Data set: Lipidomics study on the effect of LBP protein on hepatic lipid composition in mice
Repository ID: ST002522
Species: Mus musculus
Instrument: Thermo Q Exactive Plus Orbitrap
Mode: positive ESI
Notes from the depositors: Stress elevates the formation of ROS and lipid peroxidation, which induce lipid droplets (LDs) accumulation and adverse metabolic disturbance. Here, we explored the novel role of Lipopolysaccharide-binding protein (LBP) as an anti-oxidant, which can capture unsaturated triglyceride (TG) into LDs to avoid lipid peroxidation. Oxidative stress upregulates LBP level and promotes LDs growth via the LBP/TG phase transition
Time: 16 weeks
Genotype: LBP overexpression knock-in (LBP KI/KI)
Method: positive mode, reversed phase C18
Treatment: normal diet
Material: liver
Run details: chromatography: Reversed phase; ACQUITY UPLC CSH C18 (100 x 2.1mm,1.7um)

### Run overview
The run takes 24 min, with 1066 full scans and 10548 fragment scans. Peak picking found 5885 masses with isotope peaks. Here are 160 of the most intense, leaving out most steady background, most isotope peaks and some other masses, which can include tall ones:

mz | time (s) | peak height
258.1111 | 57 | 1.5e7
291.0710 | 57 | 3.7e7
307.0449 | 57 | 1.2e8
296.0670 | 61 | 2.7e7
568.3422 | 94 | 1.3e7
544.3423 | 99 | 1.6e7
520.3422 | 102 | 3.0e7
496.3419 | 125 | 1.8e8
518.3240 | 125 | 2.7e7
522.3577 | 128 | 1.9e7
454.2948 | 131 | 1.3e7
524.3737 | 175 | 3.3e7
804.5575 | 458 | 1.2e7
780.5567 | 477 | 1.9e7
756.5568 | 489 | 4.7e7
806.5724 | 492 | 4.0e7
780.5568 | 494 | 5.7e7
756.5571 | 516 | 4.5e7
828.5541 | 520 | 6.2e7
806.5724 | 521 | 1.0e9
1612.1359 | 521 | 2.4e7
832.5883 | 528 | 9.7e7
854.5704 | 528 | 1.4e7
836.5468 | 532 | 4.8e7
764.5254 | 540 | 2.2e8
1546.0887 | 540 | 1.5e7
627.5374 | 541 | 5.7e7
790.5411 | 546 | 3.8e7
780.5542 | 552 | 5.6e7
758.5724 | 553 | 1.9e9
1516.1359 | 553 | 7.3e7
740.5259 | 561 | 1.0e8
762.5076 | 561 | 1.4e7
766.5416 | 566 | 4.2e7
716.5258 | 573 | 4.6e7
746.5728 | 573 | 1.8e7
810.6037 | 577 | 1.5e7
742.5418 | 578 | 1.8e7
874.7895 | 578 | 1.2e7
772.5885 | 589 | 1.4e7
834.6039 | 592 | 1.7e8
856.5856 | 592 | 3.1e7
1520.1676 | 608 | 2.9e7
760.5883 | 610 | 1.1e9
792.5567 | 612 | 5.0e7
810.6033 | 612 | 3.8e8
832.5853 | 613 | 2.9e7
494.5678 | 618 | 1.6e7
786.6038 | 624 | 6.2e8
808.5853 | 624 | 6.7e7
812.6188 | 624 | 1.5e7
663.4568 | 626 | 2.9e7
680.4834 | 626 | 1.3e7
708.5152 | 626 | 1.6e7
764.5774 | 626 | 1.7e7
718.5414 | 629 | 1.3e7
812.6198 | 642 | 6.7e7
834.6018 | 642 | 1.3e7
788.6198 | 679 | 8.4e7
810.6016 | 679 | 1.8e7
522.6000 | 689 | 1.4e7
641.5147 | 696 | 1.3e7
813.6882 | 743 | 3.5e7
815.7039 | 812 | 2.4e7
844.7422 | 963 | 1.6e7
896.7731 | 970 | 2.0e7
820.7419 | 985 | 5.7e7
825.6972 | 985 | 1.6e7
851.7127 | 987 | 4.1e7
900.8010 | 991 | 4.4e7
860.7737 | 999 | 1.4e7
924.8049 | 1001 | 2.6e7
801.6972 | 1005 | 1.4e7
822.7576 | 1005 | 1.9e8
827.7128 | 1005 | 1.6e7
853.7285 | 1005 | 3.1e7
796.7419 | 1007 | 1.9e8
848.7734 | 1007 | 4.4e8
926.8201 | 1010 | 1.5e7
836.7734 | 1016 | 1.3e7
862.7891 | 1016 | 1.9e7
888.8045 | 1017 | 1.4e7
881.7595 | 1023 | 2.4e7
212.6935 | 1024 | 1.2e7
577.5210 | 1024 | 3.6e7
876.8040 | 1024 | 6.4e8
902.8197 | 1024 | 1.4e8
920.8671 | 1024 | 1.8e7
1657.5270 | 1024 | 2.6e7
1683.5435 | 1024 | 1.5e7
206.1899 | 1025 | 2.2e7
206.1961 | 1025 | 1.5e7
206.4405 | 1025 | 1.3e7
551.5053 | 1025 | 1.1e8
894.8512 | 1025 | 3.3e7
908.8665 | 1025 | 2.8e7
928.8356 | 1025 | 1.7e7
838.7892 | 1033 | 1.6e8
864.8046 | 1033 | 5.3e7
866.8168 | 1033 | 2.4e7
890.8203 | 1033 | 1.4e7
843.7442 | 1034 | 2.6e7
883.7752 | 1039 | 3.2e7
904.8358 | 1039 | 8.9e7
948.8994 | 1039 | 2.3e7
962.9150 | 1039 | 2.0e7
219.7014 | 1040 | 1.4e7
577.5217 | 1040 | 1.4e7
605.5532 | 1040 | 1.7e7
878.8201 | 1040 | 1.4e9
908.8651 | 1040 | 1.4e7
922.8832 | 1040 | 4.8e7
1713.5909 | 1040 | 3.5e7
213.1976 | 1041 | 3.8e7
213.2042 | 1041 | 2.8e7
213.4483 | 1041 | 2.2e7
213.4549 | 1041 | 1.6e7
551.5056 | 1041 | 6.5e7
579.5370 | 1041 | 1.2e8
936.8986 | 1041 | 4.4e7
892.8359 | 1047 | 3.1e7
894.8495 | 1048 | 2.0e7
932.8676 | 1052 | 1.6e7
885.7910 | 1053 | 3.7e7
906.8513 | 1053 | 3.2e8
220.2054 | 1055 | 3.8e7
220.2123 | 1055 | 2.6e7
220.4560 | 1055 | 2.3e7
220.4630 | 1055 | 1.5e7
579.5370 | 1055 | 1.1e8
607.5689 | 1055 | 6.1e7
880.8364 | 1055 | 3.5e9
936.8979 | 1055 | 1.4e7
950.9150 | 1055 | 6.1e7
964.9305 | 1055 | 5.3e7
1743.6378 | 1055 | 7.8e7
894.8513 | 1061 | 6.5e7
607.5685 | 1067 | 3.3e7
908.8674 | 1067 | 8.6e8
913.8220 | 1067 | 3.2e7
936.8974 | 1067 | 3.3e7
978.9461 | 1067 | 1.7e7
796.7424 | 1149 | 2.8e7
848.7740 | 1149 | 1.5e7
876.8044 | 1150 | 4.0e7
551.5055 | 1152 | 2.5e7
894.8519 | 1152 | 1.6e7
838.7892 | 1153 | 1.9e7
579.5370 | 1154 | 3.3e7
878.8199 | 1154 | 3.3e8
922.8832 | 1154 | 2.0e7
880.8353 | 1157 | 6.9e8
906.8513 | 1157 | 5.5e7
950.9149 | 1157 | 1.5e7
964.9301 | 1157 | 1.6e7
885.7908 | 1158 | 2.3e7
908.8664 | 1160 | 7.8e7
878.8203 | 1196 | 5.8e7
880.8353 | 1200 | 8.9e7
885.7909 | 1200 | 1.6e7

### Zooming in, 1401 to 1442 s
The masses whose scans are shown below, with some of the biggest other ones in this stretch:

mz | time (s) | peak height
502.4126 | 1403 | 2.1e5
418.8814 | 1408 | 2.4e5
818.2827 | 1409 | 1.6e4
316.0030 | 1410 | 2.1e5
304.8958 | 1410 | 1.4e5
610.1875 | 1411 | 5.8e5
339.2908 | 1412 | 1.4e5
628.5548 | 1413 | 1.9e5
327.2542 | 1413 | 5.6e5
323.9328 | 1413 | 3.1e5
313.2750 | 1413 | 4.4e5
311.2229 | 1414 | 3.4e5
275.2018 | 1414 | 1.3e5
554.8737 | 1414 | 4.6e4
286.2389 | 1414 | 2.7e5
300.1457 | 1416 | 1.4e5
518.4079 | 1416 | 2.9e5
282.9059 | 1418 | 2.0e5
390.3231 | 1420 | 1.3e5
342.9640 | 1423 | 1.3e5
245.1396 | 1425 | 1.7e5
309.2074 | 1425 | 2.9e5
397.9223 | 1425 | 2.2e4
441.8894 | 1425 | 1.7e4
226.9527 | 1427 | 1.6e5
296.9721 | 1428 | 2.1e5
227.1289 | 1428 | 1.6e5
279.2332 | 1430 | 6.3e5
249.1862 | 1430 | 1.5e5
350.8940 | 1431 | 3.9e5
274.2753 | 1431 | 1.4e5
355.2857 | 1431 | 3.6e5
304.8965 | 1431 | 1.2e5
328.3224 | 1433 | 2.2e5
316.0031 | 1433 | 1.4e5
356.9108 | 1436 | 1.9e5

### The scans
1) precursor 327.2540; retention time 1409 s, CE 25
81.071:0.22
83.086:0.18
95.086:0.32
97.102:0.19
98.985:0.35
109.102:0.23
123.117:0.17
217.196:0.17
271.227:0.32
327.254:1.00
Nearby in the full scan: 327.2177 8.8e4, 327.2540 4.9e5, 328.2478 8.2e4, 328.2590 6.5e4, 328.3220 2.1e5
Small ions: 109.102 C8H13+, 97.102 C7H13+, 95.086 C7H11+, 83.086 C6H11+, 81.071 C6H9+.

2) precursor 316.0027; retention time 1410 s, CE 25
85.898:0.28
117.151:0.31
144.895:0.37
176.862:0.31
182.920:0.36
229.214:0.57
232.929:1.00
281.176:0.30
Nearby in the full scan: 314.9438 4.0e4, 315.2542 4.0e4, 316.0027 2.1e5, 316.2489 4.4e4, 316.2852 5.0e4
Likely inorganic or metal-containing ion.

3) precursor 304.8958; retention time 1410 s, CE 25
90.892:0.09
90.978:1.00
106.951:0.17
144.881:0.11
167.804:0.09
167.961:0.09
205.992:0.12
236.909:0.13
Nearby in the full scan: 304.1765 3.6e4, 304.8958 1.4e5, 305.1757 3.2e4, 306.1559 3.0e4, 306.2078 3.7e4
Likely inorganic or metal-containing ion. This scan alone may not settle the call.

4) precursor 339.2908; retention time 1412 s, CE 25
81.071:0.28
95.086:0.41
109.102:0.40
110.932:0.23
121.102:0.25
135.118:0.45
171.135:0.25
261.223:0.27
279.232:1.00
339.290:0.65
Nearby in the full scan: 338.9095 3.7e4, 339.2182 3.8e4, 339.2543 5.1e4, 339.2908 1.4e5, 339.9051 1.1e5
Ion formula C21H39O3+; adduct and structure open.
Annotated peaks: m/z 81.071 C6H9+; m/z 95.086 C7H11+; m/z 109.102 C8H13+; m/z 121.102 C9H13+; m/z 135.118 C10H15+; m/z 261.223 C18H29O+; m/z 339.290 precursor

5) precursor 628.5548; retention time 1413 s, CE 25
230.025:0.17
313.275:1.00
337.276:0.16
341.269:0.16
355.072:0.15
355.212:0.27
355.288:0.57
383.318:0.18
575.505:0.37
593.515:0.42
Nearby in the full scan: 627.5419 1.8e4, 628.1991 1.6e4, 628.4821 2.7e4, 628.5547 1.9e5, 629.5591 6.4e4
C37H74NO6+; most likely C37H70O6 as [M+NH4]+. No structure assigned. Class: Glycerolipids. This scan alone may not settle the call.
Annotated peaks: m/z 313.275 C19H37O3+; m/z 337.276 C21H37O3+; m/z 355.288 C21H39O4+; m/z 383.318 C23H43O4+

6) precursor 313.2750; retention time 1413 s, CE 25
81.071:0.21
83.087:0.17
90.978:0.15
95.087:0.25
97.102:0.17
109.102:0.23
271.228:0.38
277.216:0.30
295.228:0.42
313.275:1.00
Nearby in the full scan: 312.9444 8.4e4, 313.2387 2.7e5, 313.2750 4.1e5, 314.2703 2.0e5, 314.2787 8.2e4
Ion formula C19H37O3+; adduct and structure open. May be an in-source fragment. The spectrum may be mixed.
Annotated peaks: m/z 81.071 C6H9+; m/z 83.087 C6H11+; m/z 95.087 C7H11+; m/z 97.102 C7H13+; m/z 109.102 C8H13+; m/z 313.275 precursor

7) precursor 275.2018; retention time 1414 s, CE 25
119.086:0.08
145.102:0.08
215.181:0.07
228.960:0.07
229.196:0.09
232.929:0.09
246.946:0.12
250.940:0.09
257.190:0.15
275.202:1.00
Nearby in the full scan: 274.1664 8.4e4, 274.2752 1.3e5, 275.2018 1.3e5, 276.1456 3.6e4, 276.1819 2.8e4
Ion formula probably C18H27O2+.

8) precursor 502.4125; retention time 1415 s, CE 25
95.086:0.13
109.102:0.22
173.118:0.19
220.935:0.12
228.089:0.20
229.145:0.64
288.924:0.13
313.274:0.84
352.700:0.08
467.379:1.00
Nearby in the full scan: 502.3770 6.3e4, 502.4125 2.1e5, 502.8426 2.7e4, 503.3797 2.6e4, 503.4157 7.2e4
Ion formula C28H56NO6+; adduct and structure open.

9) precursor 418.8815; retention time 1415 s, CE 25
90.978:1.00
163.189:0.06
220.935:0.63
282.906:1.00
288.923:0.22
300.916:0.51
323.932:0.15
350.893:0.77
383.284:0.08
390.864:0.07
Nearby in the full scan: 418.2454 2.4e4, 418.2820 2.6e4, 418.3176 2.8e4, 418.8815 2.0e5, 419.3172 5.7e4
Likely inorganic or metal-containing ion.

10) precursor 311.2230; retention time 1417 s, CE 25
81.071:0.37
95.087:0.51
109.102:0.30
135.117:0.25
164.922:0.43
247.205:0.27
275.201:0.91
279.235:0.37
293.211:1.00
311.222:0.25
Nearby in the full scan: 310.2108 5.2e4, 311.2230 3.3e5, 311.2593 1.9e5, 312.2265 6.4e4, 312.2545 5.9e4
Ion formula C18H31O4+; adduct and structure open.
Annotated peaks: m/z 81.071 C6H9+; m/z 95.087 C7H11+; m/z 109.102 C8H13+; m/z 135.117 C10H15+; m/z 311.222 precursor

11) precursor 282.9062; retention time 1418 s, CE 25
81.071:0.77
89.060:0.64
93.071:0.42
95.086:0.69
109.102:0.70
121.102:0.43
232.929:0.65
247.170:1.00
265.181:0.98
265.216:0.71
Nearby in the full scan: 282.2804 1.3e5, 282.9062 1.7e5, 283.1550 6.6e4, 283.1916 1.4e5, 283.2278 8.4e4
Small ions: 81.071 C6H9+. The spectrum may be mixed.

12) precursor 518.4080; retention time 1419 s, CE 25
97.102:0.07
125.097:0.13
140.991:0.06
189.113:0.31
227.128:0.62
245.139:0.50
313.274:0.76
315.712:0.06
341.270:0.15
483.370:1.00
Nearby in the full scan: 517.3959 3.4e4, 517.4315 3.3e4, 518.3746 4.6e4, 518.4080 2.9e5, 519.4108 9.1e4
Ion formula C28H56NO7+; adduct and structure open. This scan alone may not settle the call.

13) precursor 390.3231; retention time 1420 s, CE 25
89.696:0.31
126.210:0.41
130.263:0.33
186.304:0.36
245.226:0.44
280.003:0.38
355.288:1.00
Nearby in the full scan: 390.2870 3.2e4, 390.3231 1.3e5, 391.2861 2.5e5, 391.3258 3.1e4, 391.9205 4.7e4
Ion formula probably C21H44NO5+. Some main peaks are unassigned, so the spectrum may be mixed.

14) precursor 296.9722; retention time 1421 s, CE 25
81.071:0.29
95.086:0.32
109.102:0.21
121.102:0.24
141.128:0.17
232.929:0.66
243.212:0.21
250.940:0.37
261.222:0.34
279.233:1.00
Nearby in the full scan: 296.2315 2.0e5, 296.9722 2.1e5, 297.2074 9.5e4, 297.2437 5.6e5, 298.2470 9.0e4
Small ions: 95.086 C7H11+, 81.071 C6H9+. The spectrum may be mixed.

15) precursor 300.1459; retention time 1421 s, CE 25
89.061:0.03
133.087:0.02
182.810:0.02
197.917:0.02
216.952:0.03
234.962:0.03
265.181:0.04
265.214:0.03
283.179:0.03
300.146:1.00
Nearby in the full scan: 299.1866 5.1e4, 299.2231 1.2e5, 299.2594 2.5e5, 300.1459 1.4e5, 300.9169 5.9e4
Ion formula probably C14H22NO6+. The call may need more than this one scan. The spectrum may be mixed.

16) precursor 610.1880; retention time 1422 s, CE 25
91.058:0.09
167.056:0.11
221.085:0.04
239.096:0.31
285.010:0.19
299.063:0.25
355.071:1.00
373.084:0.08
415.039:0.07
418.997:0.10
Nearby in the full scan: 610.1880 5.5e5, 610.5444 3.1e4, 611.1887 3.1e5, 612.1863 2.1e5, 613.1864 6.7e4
Likely siloxane background ion.

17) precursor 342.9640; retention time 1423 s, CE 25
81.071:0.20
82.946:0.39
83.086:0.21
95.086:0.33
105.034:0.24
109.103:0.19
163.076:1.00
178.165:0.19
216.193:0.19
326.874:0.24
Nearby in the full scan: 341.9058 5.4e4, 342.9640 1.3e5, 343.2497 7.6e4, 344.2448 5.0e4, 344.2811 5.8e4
Small ions: 109.103 C8H13+, 95.086 C7H11+, 83.086 C6H11+, 81.071 C6H9+. The spectrum may be mixed.

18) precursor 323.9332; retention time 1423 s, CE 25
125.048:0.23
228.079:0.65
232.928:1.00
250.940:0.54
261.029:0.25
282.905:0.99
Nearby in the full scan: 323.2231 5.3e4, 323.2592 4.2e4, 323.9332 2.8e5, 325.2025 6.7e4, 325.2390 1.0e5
Likely inorganic or metal-containing ion. This scan alone may not settle the call.

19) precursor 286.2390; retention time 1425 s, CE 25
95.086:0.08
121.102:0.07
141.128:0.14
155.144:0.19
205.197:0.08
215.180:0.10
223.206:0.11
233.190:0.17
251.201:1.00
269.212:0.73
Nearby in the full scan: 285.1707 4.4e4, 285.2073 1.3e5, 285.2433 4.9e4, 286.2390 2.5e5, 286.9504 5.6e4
C16H32NO3+; most likely C16H28O3 as [M+NH4]+. No structure assigned.

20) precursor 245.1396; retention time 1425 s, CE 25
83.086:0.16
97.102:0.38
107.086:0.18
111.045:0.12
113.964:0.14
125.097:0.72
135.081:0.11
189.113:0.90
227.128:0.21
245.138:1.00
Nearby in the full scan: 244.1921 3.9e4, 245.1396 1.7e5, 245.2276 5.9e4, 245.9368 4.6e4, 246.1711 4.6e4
Neutral losses: C6H10O5 to 83.086. Small ions: 111.045 C6H7O2+, 107.086 C8H11+, 97.102 C7H13+, 83.086 C6H11+.

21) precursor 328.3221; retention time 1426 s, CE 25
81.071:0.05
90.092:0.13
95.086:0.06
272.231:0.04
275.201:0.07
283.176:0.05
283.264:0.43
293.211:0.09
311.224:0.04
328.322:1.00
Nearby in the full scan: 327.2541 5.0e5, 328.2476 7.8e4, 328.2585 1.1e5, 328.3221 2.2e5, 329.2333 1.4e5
Ion formula C20H42NO2+; adduct and structure open. This scan alone may not settle the call. The spectrum may be mixed.

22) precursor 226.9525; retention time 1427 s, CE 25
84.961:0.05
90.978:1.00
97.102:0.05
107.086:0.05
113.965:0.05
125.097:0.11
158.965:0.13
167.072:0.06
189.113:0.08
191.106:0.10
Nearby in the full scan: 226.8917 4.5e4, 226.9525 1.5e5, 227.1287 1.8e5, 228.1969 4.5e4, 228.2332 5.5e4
Unknown. The spectrum may be mixed.

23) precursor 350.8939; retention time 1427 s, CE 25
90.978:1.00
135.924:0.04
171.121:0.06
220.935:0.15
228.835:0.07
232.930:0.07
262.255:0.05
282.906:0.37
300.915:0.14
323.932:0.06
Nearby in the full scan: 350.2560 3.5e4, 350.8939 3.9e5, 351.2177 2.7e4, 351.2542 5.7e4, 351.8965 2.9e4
Likely inorganic or metal-containing ion.

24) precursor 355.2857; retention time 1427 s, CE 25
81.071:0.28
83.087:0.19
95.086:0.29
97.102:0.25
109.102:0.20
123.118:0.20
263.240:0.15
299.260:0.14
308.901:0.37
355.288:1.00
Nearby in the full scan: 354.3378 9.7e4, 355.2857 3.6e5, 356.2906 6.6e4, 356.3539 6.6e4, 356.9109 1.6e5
Ion formula C21H39O4+; adduct and structure open.
Annotated peaks: m/z 81.071 C6H9+; m/z 83.087 C6H11+; m/z 95.086 C7H11+; m/z 97.102 C7H13+; m/z 109.102 C8H13+; m/z 123.118 C9H15+; m/z 263.240 C18H31O+ (loss of C3H8O3); m/z 299.260 C18H35O3+ (loss of C3H4O); m/z 355.288 precursor

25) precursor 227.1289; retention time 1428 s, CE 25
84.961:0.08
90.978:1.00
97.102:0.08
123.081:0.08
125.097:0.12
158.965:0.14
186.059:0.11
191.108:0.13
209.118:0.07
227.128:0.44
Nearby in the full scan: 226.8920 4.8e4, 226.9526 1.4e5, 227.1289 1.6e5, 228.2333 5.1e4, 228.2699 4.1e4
Ion formula probably C12H19O4+. May be an in-source fragment. Some main peaks are unassigned, so the spectrum may be mixed. The spectrum may be mixed.

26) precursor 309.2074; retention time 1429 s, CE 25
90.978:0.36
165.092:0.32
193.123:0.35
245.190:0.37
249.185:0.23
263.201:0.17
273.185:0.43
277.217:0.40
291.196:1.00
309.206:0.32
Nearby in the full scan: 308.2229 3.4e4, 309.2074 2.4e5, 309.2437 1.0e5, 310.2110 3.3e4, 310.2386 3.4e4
Ion formula C18H29O4+; adduct and structure open. Another ion of the same compound would help confirm this.

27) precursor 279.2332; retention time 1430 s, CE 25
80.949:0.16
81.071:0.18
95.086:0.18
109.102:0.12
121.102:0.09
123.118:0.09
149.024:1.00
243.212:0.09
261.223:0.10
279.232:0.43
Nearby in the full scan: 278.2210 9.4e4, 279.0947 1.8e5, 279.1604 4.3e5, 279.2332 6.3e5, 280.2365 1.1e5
Ion formula C18H31O2+; adduct and structure open. The spectrum may be mixed.

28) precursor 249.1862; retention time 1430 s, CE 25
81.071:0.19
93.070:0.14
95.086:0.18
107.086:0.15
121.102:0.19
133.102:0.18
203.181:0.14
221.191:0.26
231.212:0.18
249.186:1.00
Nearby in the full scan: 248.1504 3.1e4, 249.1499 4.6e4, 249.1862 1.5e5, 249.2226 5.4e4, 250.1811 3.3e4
Ion formula C16H25O2+; adduct and structure open.
Annotated peaks: m/z 81.071 C6H9+; m/z 93.070 C7H9+; m/z 95.086 C7H11+; m/z 107.086 C8H11+; m/z 121.102 C9H13+; m/z 133.102 C10H13+; m/z 203.181 C15H23+ (loss of CH2O2); m/z 249.186 precursor

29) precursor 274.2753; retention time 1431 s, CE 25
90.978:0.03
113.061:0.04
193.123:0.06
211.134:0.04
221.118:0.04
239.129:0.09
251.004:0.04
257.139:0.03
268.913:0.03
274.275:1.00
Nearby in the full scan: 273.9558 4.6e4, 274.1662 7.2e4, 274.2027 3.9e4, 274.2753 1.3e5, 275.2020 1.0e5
Ion formula probably C16H36NO2+. The spectrum may be mixed.

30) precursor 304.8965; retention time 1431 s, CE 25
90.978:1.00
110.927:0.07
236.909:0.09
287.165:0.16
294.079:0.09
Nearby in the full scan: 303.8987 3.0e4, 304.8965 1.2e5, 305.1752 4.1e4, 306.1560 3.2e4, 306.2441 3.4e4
Likely inorganic or metal-containing ion. This scan alone may not settle the call.

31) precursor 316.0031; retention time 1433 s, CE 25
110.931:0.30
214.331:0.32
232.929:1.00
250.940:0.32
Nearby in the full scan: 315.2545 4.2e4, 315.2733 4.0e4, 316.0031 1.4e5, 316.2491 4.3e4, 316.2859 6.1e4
Likely inorganic or metal-containing ion. The spectrum may be mixed.

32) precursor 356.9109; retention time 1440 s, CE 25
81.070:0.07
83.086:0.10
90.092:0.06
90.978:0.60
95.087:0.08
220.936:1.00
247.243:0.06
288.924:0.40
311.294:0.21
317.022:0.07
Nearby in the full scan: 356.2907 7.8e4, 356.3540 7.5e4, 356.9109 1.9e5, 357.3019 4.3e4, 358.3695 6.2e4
Small ions: 95.087 C7H11+, 90.092 C4H12NO+, 83.086 C6H11+, 81.070 C6H9+.

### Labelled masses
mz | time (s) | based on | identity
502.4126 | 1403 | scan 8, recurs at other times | probably C28H56NO6+ (perhaps background, or a peak's tail)
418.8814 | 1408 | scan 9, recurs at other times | probably an inorganic or metal-containing ion (perhaps background, or a peak's tail)
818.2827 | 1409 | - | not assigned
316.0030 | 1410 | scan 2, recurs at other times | probably an inorganic or metal-containing ion (perhaps background, or a peak's tail)
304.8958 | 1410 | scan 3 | probably an inorganic or metal-containing ion
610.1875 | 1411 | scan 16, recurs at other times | probably a siloxane background ion (perhaps background, or a peak's tail)
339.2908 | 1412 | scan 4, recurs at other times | C21H39O3+ (perhaps background, or a peak's tail)
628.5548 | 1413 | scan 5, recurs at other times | probably C37H70O6 [M+NH4]+ (perhaps background, or a peak's tail)
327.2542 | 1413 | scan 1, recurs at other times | not assigned (perhaps background, or a peak's tail)
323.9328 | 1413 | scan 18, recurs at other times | probably an inorganic or metal-containing ion (perhaps background, or a peak's tail)
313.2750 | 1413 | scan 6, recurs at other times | C19H37O3+ (the spectrum may be mixed) (perhaps background, or a peak's tail)
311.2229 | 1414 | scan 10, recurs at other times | C18H31O4+ (perhaps background, or a peak's tail)
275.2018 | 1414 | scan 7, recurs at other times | tentatively C18H27O2+ (perhaps background, or a peak's tail)
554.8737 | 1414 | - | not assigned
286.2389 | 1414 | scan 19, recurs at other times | probably C16H28O3 [M+NH4]+ (perhaps background, or a peak's tail)
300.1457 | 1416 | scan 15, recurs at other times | tentatively C14H22NO6+ (the spectrum may be mixed) (perhaps background, or a peak's tail)
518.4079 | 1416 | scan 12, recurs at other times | probably C28H56NO7+ (perhaps background, or a peak's tail)
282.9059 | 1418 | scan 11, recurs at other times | not assigned (perhaps background, or a peak's tail)
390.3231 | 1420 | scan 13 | tentatively C21H44NO5+ (the spectrum may be mixed)
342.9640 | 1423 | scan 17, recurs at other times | not assigned (perhaps background, or a peak's tail)
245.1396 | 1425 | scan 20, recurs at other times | not assigned (perhaps background, or a peak's tail)
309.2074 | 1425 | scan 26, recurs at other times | probably C18H29O4+ (perhaps background, or a peak's tail)
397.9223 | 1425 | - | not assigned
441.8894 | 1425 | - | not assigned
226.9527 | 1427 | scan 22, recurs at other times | not assigned (perhaps background, or a peak's tail)
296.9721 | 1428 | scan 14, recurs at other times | not assigned (perhaps background, or a peak's tail)
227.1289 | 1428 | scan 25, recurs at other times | tentatively C12H19O4+ (the spectrum may be mixed) (perhaps background, or a peak's tail)
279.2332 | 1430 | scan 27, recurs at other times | probably C18H31O2+ (the spectrum may be mixed) (perhaps background, or a peak's tail)
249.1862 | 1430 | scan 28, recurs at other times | C16H25O2+ (perhaps background, or a peak's tail)
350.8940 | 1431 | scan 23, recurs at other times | probably an inorganic or metal-containing ion (perhaps background, or a peak's tail)
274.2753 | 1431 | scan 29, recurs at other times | tentatively C16H36NO2+ (the spectrum may be mixed) (perhaps background, or a peak's tail)
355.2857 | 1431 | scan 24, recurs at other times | C21H39O4+ (perhaps background, or a peak's tail)
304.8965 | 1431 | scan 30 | probably an inorganic or metal-containing ion
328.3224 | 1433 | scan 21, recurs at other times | probably C20H42NO2+ (the spectrum may be mixed) (perhaps background, or a peak's tail)
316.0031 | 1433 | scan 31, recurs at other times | probably an inorganic or metal-containing ion (perhaps background, or a peak's tail)
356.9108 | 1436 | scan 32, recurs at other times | not assigned (perhaps background, or a peak's tail)